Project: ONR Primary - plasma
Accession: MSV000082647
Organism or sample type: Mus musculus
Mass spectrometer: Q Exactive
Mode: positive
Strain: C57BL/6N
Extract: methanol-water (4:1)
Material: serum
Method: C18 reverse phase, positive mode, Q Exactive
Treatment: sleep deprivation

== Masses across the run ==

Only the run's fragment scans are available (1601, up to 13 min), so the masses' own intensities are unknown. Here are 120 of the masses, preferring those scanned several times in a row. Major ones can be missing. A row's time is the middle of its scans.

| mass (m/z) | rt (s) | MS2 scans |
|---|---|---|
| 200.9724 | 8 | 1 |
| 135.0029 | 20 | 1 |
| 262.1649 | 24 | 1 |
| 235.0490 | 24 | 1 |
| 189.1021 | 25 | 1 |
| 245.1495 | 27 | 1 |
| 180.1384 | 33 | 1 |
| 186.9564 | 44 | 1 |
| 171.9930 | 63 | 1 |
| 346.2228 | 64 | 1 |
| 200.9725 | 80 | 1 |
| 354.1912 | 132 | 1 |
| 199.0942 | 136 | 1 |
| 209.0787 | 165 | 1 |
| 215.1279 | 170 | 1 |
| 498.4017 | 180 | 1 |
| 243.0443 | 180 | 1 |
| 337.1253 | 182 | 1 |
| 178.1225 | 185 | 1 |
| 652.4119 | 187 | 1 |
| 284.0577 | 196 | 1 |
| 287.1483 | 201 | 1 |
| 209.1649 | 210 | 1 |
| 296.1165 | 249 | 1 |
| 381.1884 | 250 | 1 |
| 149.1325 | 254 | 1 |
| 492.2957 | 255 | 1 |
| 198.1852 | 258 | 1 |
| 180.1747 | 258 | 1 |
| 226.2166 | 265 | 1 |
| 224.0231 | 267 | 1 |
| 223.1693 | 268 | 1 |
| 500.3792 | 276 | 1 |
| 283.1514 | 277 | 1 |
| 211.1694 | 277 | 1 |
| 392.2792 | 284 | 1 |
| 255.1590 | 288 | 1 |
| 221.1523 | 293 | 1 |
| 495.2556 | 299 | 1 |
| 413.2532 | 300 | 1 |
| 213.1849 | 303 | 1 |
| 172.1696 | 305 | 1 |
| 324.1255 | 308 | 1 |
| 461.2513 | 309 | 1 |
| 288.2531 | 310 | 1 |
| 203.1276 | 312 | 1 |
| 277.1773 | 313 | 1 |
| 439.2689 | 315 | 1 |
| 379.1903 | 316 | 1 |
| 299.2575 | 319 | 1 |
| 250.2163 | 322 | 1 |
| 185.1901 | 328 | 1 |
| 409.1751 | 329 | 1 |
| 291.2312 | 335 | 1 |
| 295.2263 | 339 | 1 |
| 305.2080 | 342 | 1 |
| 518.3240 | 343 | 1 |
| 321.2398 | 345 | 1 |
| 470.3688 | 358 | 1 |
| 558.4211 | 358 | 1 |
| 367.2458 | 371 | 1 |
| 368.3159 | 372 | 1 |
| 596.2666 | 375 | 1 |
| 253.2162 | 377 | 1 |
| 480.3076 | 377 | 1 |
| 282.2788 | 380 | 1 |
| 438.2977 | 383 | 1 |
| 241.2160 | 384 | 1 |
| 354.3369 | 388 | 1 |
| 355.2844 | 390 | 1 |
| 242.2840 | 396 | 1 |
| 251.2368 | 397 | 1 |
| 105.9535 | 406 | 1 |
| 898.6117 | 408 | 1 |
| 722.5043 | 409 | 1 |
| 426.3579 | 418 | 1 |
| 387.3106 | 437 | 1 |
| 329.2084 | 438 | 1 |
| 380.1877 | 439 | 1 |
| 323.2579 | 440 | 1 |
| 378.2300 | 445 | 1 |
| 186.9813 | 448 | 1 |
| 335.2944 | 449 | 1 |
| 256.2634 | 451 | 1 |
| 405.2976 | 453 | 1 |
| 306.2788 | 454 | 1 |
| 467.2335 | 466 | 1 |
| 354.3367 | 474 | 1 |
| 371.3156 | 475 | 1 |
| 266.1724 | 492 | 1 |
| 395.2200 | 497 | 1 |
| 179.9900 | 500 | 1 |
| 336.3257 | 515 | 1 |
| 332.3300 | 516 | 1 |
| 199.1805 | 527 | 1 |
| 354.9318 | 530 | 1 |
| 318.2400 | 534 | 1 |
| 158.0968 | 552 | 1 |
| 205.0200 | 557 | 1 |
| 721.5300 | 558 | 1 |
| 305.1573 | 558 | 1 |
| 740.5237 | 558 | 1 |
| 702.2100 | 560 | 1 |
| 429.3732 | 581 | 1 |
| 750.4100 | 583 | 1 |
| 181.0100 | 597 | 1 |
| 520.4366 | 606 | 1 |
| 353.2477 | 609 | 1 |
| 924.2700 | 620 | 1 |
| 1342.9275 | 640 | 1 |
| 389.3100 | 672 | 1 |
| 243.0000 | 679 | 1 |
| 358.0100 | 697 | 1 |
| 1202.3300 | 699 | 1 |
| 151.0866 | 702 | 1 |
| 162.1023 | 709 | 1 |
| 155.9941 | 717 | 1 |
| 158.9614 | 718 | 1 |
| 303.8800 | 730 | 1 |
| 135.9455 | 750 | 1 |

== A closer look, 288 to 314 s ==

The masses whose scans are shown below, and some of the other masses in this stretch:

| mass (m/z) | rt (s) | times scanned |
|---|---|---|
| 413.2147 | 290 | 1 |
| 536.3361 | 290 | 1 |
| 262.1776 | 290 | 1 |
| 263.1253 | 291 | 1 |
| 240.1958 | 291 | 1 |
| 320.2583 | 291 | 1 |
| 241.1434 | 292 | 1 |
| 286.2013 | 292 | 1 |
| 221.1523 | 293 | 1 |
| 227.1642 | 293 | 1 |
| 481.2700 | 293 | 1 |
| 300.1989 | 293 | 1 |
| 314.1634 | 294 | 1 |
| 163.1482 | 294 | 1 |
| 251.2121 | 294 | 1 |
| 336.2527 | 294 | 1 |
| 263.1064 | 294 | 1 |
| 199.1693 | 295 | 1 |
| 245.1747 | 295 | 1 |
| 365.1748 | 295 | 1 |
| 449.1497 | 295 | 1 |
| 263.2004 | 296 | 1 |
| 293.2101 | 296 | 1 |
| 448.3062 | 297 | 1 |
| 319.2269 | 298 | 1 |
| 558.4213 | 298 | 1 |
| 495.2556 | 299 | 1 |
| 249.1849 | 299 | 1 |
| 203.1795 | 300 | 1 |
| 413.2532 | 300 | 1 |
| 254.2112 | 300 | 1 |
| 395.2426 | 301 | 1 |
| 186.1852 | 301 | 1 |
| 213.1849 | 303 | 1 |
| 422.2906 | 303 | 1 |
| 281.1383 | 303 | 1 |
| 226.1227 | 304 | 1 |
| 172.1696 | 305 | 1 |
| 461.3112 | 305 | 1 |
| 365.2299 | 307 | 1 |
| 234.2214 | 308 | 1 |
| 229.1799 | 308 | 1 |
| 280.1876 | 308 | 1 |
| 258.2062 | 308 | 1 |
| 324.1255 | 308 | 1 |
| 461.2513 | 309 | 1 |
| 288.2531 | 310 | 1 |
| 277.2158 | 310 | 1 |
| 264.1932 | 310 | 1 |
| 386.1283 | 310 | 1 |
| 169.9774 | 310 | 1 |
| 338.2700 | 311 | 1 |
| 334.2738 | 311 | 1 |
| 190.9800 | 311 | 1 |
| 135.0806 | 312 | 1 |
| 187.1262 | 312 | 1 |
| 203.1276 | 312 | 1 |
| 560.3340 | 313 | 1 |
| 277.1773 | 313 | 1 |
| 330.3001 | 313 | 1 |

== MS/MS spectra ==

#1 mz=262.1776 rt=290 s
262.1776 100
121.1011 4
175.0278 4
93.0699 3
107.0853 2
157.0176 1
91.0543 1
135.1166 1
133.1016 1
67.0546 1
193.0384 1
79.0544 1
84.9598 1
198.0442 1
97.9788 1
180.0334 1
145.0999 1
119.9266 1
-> Ion formula C14H25NNaO2+; adduct and structure open. Another ion of the same compound would help confirm this. Estimated probability 0.97.
Peaks: 67.0546: C5H7+ loss of C9H18NNaO2; 79.0544: C6H7+ loss of C8H18NNaO2; 91.0543: C7H7+; 93.0699: C7H9+ loss of C7H16NNaO2; 107.0853: C8H11+ loss of C6H14NNaO2; 121.1011: C9H13+ loss of C5H12NNaO2; 133.1016: C10H13+; 135.1166: C10H15+ loss of C4H10NNaO2; 262.1776: precursor

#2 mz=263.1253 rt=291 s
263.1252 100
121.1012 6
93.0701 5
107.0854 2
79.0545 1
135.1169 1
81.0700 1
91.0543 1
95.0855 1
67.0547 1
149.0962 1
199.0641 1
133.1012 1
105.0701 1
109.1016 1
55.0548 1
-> Ion formula C13H20NaO4+; adduct and structure open. Another ion of the same compound would help confirm this. Estimated probability 0.97.
Peaks: 55.0548: C4H7+; 67.0547: C5H7+ loss of C8H13NaO4; 79.0545: C6H7+ loss of C7H13NaO4; 81.0700: C6H9+ loss of C7H11NaO4; 91.0543: C7H7+ loss of C6H13NaO4; 93.0701: C7H9+ loss of C6H11NaO4; 95.0855: C7H11+ loss of C6H9NaO4; 105.0701: C8H9+ loss of C5H11NaO4; 107.0854: C8H11+ loss of C5H9NaO4; 109.1016: C8H13+ loss of C5H7NaO4; 121.1012: C9H13+ loss of C4H7NaO4; 133.1012: C10H13+ loss of C3H7NaO4; 135.1169: C10H15+ loss of C3H5NaO4; 149.0962: C10H13O+ loss of C3H7NaO3; 263.1252: precursor

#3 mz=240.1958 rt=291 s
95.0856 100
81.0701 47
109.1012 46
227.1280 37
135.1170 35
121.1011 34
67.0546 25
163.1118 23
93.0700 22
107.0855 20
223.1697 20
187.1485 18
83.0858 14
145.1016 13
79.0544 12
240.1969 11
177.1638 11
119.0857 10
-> Ion formula C14H26NO2+; adduct and structure open. Estimated probability 0.99.
Peaks: 67.0546: C5H7+ loss of C9H19NO2; 79.0544: C6H7+ loss of C8H19NO2; 81.0701: C6H9+ loss of C8H17NO2; 83.0858: C6H11+ loss of C8H15NO2; 93.0700: C7H9+ loss of C7H17NO2; 95.0856: C7H11+ loss of C7H15NO2; 107.0855: C8H11+ loss of C6H15NO2; 109.1012: C8H13+ loss of C6H13NO2; 119.0857: C9H11+; 121.1011: C9H13+ loss of C5H13NO2; 135.1170: C10H15+ loss of C4H11NO2; 145.1016: C11H13+; 163.1118: C11H15O+; 177.1638: C13H21+ loss of CH5NO2; 187.1485: C14H19+ loss of 2 H2O + NH3; 223.1697: C14H23O2+ loss of NH3; 240.1969: precursor

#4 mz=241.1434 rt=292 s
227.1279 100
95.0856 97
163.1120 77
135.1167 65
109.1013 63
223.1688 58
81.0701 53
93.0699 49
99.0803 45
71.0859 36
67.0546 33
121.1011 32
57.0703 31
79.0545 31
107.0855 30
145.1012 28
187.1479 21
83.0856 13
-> Ion formula C13H21O4+; adduct and structure open. Estimated probability 0.99.
Peaks: 57.0703: C4H9+ loss of C9H12O4; 67.0546: C5H7+ loss of C8H14O4; 71.0859: C5H11+ loss of C8H10O4; 79.0545: C6H7+ loss of C7H14O4; 81.0701: C6H9+ loss of C7H12O4; 83.0856: C6H11+ loss of C7H10O4; 93.0699: C7H9+ loss of C6H12O4; 95.0856: C7H11+ loss of C6H10O4; 99.0803: C6H11O+ loss of C7H10O3; 107.0855: C8H11+ loss of C5H10O4; 109.1013: C8H13+ loss of C5H8O4; 121.1011: C9H13+ loss of C4H8O4; 135.1167: C10H15+ loss of C3H6O4; 145.1012: C11H13+; 163.1120: C11H15O+ loss of C2H6O3; 227.1279: C12H19O4+ loss of CH2

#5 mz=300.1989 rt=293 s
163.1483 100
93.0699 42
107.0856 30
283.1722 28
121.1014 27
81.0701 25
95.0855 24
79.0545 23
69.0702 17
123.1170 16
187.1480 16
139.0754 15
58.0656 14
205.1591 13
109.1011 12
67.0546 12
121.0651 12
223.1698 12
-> Ion formula C16H30NO2S+; adduct and structure open. Estimated probability 0.93.
Peaks: 58.0656: C3H8N+; 67.0546: C5H7+; 69.0702: C5H9+; 79.0545: C6H7+; 81.0701: C6H9+; 93.0699: C7H9+; 95.0855: C7H11+; 107.0856: C8H11+ loss of C8H19NO2S; 109.1011: C8H13+ loss of C8H17NO2S; 121.0651: C8H9O+; 121.1014: C9H13+ loss of C7H17NO2S; 123.1170: C9H15+ loss of C7H15NO2S; 139.0754: C8H11O2+ loss of C8H19NS; 163.1483: C12H19+ loss of C4H11NO2S; 187.1480: C14H19+; 205.1591: C14H21O+; 223.1698: C14H23O2+ loss of C2H7NS; 283.1722: C16H27O2S+ loss of NH3

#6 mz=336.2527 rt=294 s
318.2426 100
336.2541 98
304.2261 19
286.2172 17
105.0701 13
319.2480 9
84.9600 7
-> C20H34NO3+; most likely C20H33NO3 as [M+H]+. No structure assigned. Estimated probability 0.91.
Peaks: 105.0701: C8H9+; 286.2172: C19H28NO+; 304.2261: C19H30NO2+ loss of CH4O; 318.2426: C20H32NO2+ loss of H2O; 336.2541: precursor

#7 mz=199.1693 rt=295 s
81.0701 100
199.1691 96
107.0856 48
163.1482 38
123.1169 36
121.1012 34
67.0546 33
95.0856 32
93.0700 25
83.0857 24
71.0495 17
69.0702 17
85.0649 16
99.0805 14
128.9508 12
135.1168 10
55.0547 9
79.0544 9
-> Ion formula C12H23O2+; adduct and structure open. Estimated probability 1.00.
Peaks: 55.0547: C4H7+ loss of C8H16O2; 67.0546: C5H7+ loss of C7H16O2; 69.0702: C5H9+ loss of C7H14O2; 71.0495: C4H7O+ loss of C8H16O; 79.0544: C6H7+; 81.0701: C6H9+ loss of C6H14O2; 83.0857: C6H11+ loss of C6H12O2; 85.0649: C5H9O+ loss of C7H14O; 93.0700: C7H9+; 95.0856: C7H11+ loss of C5H12O2; 99.0805: C6H11O+ loss of C6H12O; 107.0856: C8H11+; 121.1012: C9H13+; 123.1169: C9H15+ loss of C3H8O2; 135.1168: C10H15+; 163.1482: C12H19+ loss of 2 H2O; 199.1691: precursor

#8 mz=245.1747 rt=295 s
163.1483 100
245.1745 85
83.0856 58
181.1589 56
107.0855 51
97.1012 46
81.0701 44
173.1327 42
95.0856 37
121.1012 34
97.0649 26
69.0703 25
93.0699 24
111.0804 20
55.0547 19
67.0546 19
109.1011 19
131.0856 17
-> C13H24O4, seen as [M+H]+. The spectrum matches Brassylic acid, O=C(O)CCCCCCCCCCCC(=O)O (MSI level 2). In shorthand, FA 13:1;O2. Chain, branch and double-bond positions are not determined.
Peaks: 55.0547: C4H7+ loss of C9H18O4; 67.0546: C5H7+ loss of C8H18O4; 69.0703: C5H9+ loss of C8H16O4; 81.0701: C6H9+ loss of C7H16O4; 83.0856: C6H11+ loss of C7H14O4; 93.0699: C7H9+; 95.0856: C7H11+ loss of C6H14O4; 97.0649: C6H9O+ loss of C7H16O3; 97.1012: C7H13+ loss of C6H12O4; 107.0855: C8H11+; 109.1011: C8H13+ loss of C5H12O4; 111.0804: C7H11O+ loss of C6H14O3; 121.1012: C9H13+; 131.0856: C10H11+; 163.1483: C12H19+; 173.1327: C13H17+; 181.1589: C12H21O+ loss of CH2O2 + H2O; 245.1745: precursor

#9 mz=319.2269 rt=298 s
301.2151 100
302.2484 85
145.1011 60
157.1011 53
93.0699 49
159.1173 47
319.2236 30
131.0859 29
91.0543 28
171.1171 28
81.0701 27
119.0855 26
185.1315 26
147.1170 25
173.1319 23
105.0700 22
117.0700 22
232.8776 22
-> Ion formula C20H31O3+; adduct and structure open. Estimated probability 1.00.
Peaks: 81.0701: C6H9+; 91.0543: C7H7+; 93.0699: C7H9+; 105.0700: C8H9+; 117.0700: C9H9+; 119.0855: C9H11+; 131.0859: C10H11+ loss of C10H20O3; 145.1011: C11H13+ loss of C9H18O3; 147.1170: C11H15+ loss of C9H16O3; 157.1011: C12H13+ loss of C8H18O3; 159.1173: C12H15+ loss of C8H16O3; 171.1171: C13H15+ loss of C7H16O3; 173.1319: C13H17+ loss of C7H14O3; 301.2151: C20H29O2+ loss of H2O; 319.2236: precursor
Chance of each structure for C20H32O4 [M+H-H2O]+: PGB1, CCCCCC(O)C=CC1=C(CCCCCCC(=O)O)C(=O)CC1 45%; not listed 55%

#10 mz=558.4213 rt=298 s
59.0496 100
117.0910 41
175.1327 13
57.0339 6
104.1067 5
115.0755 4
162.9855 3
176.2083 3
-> C27H56O10, seen as [M+NH4]+; assigned to PPG (9), CC(O)COC(C)COC(C)COC(C)COC(C)COC(C)COC(C)COC(C)COC(C)CO. Estimated probability 0.97.
Peaks: 57.0339: C3H5O+; 59.0496: C3H7O+; 115.0755: C6H11O2+; 117.0910: C6H13O2+; 175.1327: C9H19O3+
Chance of each structure for C27H56O10 [M+NH4]+: PPG (9), CC(O)COC(C)COC(C)COC(C)COC(C)COC(C)COC(C)COC(C)COC(C)CO 97%; not listed 3%

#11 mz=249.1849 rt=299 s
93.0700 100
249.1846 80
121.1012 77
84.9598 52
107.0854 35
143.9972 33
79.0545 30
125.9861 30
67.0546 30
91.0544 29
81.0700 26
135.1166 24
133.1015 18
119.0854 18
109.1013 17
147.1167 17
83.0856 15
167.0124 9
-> Ion formula C16H25O2+; adduct and structure open. Estimated probability 1.00.
Peaks: 67.0546: C5H7+ loss of C11H18O2; 79.0545: C6H7+ loss of C10H18O2; 81.0700: C6H9+ loss of C10H16O2; 83.0856: C6H11+ loss of C10H14O2; 91.0544: C7H7+ loss of C9H18O2; 93.0700: C7H9+ loss of C9H16O2; 107.0854: C8H11+ loss of C8H14O2; 109.1013: C8H13+ loss of C8H12O2; 119.0854: C9H11+ loss of C7H14O2; 121.1012: C9H13+ loss of C7H12O2; 133.1015: C10H13+ loss of C6H12O2; 135.1166: C10H15+ loss of C6H10O2; 147.1167: C11H15+ loss of C5H10O2; 249.1846: precursor

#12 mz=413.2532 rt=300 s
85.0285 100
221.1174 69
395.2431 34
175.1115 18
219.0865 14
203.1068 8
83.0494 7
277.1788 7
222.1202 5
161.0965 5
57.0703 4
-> Tentative composition C22H37O7+. Estimated probability 0.80.
Peaks: 57.0703: C4H9+; 83.0494: C5H7O+; 85.0285: C4H5O2+; 161.0965: C11H13O+; 175.1115: C12H15O+; 203.1068: C13H15O2+; 219.0865: C9H15O6+ loss of C13H22O; 221.1174: C13H17O3+ loss of C9H20O4; 277.1788: C17H25O3+ loss of C5H12O4; 395.2431: C22H35O6+ loss of H2O

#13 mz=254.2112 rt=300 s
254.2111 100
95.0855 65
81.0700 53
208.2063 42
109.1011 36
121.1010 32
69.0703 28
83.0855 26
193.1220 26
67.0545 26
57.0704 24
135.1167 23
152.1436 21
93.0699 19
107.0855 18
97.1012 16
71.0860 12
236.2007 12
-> Ion formula C15H28NO2+; adduct and structure open. Estimated probability 1.00.
Peaks: 57.0704: C4H9+ loss of C11H19NO2; 67.0545: C5H7+ loss of C10H21NO2; 69.0703: C5H9+ loss of C10H19NO2; 71.0860: C5H11+ loss of C10H17NO2; 81.0700: C6H9+ loss of C9H19NO2; 83.0855: C6H11+ loss of C9H17NO2; 93.0699: C7H9+ loss of C8H19NO2; 95.0855: C7H11+ loss of C8H17NO2; 97.1012: C7H13+ loss of C8H15NO2; 107.0855: C8H11+ loss of C7H17NO2; 109.1011: C8H13+ loss of C7H15NO2; 121.1010: C9H13+ loss of C6H15NO2; 135.1167: C10H15+ loss of C5H13NO2; 152.1436: C10H18N+ loss of C5H10O2; 208.2063: C14H26N+ loss of CH2O2; 236.2007: C15H26NO+ loss of H2O; 254.2111: precursor

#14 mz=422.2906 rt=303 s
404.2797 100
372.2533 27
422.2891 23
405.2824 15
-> C24H40NO5+; most likely C24H39NO5 as [M+H]+. No structure assigned. Estimated probability 0.99.
Peaks: 372.2533: C23H34NO3+; 404.2797: C24H38NO4+ loss of H2O; 422.2891: precursor

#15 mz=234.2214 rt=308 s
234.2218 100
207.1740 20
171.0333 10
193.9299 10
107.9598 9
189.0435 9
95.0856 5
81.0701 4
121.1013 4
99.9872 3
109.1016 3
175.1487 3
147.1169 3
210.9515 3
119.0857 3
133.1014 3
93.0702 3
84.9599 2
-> Tentative composition C16H28N+. Another ion of the same compound would help confirm this.

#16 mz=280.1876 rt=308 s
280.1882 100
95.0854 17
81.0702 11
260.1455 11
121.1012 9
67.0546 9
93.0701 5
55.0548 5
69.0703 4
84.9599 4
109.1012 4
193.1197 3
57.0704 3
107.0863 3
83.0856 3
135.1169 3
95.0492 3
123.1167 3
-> C14H27NNaO3+; most likely C14H27NO3 as [M+Na]+. No structure assigned. Another ion of the same compound would help confirm this. Estimated probability 0.77.
Peaks: 55.0548: C4H7+; 57.0704: C4H9+; 67.0546: C5H7+; 69.0703: C5H9+; 81.0702: C6H9+ loss of C8H18NNaO3; 83.0856: C6H11+ loss of C8H16NNaO3; 93.0701: C7H9+; 95.0492: C6H7O+; 95.0854: C7H11+ loss of C7H16NNaO3; 107.0863: C8H11+; 109.1012: C8H13+ loss of C6H14NNaO3; 121.1012: C9H13+; 123.1167: C9H15+ loss of C5H12NNaO3; 135.1169: C10H15+; 193.1197: C10H18NaO2+ loss of C4H9NO; 280.1882: precursor

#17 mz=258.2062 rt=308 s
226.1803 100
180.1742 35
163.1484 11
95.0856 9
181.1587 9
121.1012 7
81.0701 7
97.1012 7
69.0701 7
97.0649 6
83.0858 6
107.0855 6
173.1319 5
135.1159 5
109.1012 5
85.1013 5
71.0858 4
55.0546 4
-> Comes out with scan 16, and together they fit one molecule, C14H27NO3, as [M+Na]+ there and [M+H]+ here. The ion is then C14H28NO3+.
Peaks: 55.0546: C4H7+; 69.0701: C5H9+ loss of C9H19NO3; 71.0858: C5H11+ loss of C9H17NO3; 81.0701: C6H9+ loss of C8H19NO3; 83.0858: C6H11+ loss of C8H17NO3; 85.1013: C6H13+ loss of C8H15NO3; 95.0856: C7H11+ loss of C7H17NO3; 97.0649: C6H9O+ loss of C8H19NO2; 97.1012: C7H13+ loss of C7H15NO3; 107.0855: C8H11+; 109.1012: C8H13+ loss of C6H15NO3; 121.1012: C9H13+; 163.1484: C12H19+; 173.1319: C13H17+; 180.1742: C12H22N+ loss of C2H6O3; 181.1587: C12H21O+ loss of C2H7NO2; 226.1803: C13H24NO2+ loss of CH4O
Chance of each structure for C14H27NO3 [M+H]+: COC(=O)CCCCCCCCCCCC(N)=O (in silico) 9%; 14-amino-14-oxotetradecanoic acid, NC(=O)CCCCCCCCCCCCC(=O)O (in silico) 3%; not listed 88%

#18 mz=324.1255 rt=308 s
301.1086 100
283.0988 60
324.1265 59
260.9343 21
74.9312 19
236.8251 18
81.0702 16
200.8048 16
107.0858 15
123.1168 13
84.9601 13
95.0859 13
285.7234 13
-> Low-mass fragments fit 123.1168 C9H15+, 107.0858 C8H11+, 95.0859 C7H11+, 81.0702 C6H9+.

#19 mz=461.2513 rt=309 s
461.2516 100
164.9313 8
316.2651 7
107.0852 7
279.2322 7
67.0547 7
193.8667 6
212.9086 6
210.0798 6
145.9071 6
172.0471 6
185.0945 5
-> Tentative composition C24H38NaO7+. Another ion of the same compound would help confirm this.

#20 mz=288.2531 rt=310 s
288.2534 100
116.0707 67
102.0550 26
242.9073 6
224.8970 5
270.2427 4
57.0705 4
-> Likely 2-(dodecylamino)-3-hydroxybutanoic acid, CCCCCCCCCCCCNC(C(=O)O)C(C)O or a close isomer (C16H33NO3, [M+H]+). Estimated probability 0.78.
Peaks: 57.0705: C4H9+; 102.0550: C4H8NO2+ loss of C12H26O; 116.0707: C5H10NO2+ loss of C11H24O; 270.2427: C16H32NO2+ loss of H2O; 288.2534: precursor
Chance of each structure for C16H33NO3 [M+H]+: 2-(dodecylamino)-3-hydroxybutanoic acid, CCCCCCCCCCCCNC(C(=O)O)C(C)O 34%; 3-[2-hydroxydodecyl(methyl)amino]propanoic acid, CCCCCCCCCCC(O)CN(C)CCC(=O)O 6%; not listed 60%

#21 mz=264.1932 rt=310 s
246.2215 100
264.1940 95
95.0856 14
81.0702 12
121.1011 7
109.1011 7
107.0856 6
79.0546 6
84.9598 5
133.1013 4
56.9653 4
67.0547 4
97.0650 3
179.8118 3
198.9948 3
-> Ion formula C14H27NNaO2+; adduct and structure open. Another ion of the same compound would help confirm this.

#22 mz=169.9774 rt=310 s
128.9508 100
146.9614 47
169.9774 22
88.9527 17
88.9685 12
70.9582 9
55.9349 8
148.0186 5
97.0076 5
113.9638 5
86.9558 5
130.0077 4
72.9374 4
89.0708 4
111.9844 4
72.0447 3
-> Reads as inorganic or metal-containing ion. Estimated probability 0.80.

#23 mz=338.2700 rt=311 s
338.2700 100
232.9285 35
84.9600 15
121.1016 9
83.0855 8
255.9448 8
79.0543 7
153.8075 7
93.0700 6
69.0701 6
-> Low-mass fragments fit 121.1016 C9H13+, 93.0700 C7H9+, 83.0855 C6H11+, 79.0543 C6H7+, 69.0701 C5H9+.

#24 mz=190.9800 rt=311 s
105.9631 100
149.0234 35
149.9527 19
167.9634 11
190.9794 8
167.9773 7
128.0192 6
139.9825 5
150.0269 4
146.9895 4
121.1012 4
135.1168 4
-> Reads as inorganic or metal-containing ion. Estimated probability 0.80.

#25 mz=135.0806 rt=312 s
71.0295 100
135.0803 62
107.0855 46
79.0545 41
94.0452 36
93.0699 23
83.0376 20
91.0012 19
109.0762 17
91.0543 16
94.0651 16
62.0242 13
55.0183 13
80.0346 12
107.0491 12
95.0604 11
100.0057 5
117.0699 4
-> Ion formula C9H11O+; adduct and structure open.

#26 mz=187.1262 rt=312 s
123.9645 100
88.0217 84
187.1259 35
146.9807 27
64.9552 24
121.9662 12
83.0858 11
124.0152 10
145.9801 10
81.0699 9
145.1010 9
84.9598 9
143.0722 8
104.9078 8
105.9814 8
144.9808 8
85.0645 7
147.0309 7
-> Low-mass fragments fit 83.0858 C6H11+, 81.0699 C6H9+.

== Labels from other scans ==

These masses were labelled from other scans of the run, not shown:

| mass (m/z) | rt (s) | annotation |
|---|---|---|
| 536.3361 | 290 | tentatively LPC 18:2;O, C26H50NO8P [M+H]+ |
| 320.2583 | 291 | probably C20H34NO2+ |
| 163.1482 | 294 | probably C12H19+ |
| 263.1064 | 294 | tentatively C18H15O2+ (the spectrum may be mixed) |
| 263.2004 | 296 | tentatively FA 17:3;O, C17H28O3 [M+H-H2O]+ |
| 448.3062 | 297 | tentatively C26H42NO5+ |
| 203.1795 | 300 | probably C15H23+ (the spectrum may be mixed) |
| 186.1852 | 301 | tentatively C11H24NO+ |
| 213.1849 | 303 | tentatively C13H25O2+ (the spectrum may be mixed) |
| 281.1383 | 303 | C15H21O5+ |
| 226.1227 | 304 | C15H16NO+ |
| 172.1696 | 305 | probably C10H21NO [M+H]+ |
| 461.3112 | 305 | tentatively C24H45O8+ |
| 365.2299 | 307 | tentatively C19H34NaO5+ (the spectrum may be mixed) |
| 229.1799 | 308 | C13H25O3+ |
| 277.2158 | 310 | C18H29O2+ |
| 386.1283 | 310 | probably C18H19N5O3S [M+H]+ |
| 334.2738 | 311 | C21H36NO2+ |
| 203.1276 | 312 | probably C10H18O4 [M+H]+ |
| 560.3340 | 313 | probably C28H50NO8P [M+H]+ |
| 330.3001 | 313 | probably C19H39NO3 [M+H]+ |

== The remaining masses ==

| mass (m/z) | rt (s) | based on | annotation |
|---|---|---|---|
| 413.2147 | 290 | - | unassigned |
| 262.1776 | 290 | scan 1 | probably C14H25NNaO2+ |
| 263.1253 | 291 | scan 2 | probably C13H20NaO4+ |
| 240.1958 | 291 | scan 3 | C14H26NO2+ |
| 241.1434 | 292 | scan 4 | C13H21O4+ |
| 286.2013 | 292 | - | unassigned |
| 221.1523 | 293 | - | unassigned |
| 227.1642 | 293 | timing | probably [M+H-H2O]+ of the molecule that gives 245.1747 (putatively Brassylic acid or an isomer), usually a lab contaminant |
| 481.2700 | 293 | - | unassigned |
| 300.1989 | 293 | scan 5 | C16H30NO2S+ |
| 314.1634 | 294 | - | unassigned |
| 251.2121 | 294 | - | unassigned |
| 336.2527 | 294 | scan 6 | probably C20H33NO3 [M+H]+ |
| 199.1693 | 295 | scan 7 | C12H23O2+ |
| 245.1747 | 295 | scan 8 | putatively Brassylic acid or an isomer, C13H24O4 [M+H]+, usually a lab contaminant |
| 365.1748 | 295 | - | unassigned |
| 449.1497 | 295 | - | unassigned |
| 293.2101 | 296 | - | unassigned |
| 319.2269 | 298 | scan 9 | C20H31O3+ |
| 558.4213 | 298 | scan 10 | PPG (9), C27H56O10 [M+NH4]+, usually a lab contaminant |
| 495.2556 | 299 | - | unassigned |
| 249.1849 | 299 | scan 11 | C16H25O2+ |
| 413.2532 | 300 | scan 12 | tentatively C22H37O7+ |
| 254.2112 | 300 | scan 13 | C15H28NO2+ |
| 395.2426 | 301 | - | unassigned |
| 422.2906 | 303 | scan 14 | probably C24H39NO5 [M+H]+ |
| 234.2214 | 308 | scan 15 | tentatively C16H28N+ |
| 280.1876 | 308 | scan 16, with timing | probably [M+Na]+ of the molecule that gives 258.2062 (C14H27NO3) |
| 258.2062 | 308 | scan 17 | probably C14H27NO3 [M+H]+ |
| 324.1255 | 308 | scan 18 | unassigned |
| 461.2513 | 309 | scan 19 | tentatively C24H38NaO7+ |
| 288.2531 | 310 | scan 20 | likely 2-(dodecylamino)-3-hydroxybutanoic acid or an isomer, C16H33NO3 [M+H]+ |
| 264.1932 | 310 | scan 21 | probably C14H27NNaO2+ |
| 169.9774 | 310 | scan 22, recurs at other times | probably an inorganic or metal-containing ion (perhaps background, or a peak's tail) |
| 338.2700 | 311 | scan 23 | unassigned |
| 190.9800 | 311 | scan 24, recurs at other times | probably an inorganic or metal-containing ion (perhaps background, or a peak's tail) |
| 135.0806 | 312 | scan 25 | probably C9H11O+ |
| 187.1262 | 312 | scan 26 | unassigned |
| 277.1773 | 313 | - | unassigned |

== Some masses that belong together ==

- At 295 s, 2 masses probably come from one molecule, putatively Brassylic acid or an isomer (C13H24O4), usually a lab contaminant: 245.1747 [M+H]+ and 227.1642 [M+H-H2O]+.
- At 308 s, 2 masses probably come from one molecule, C14H27NO3: 258.2062 [M+H]+ and 280.1876 [M+Na]+.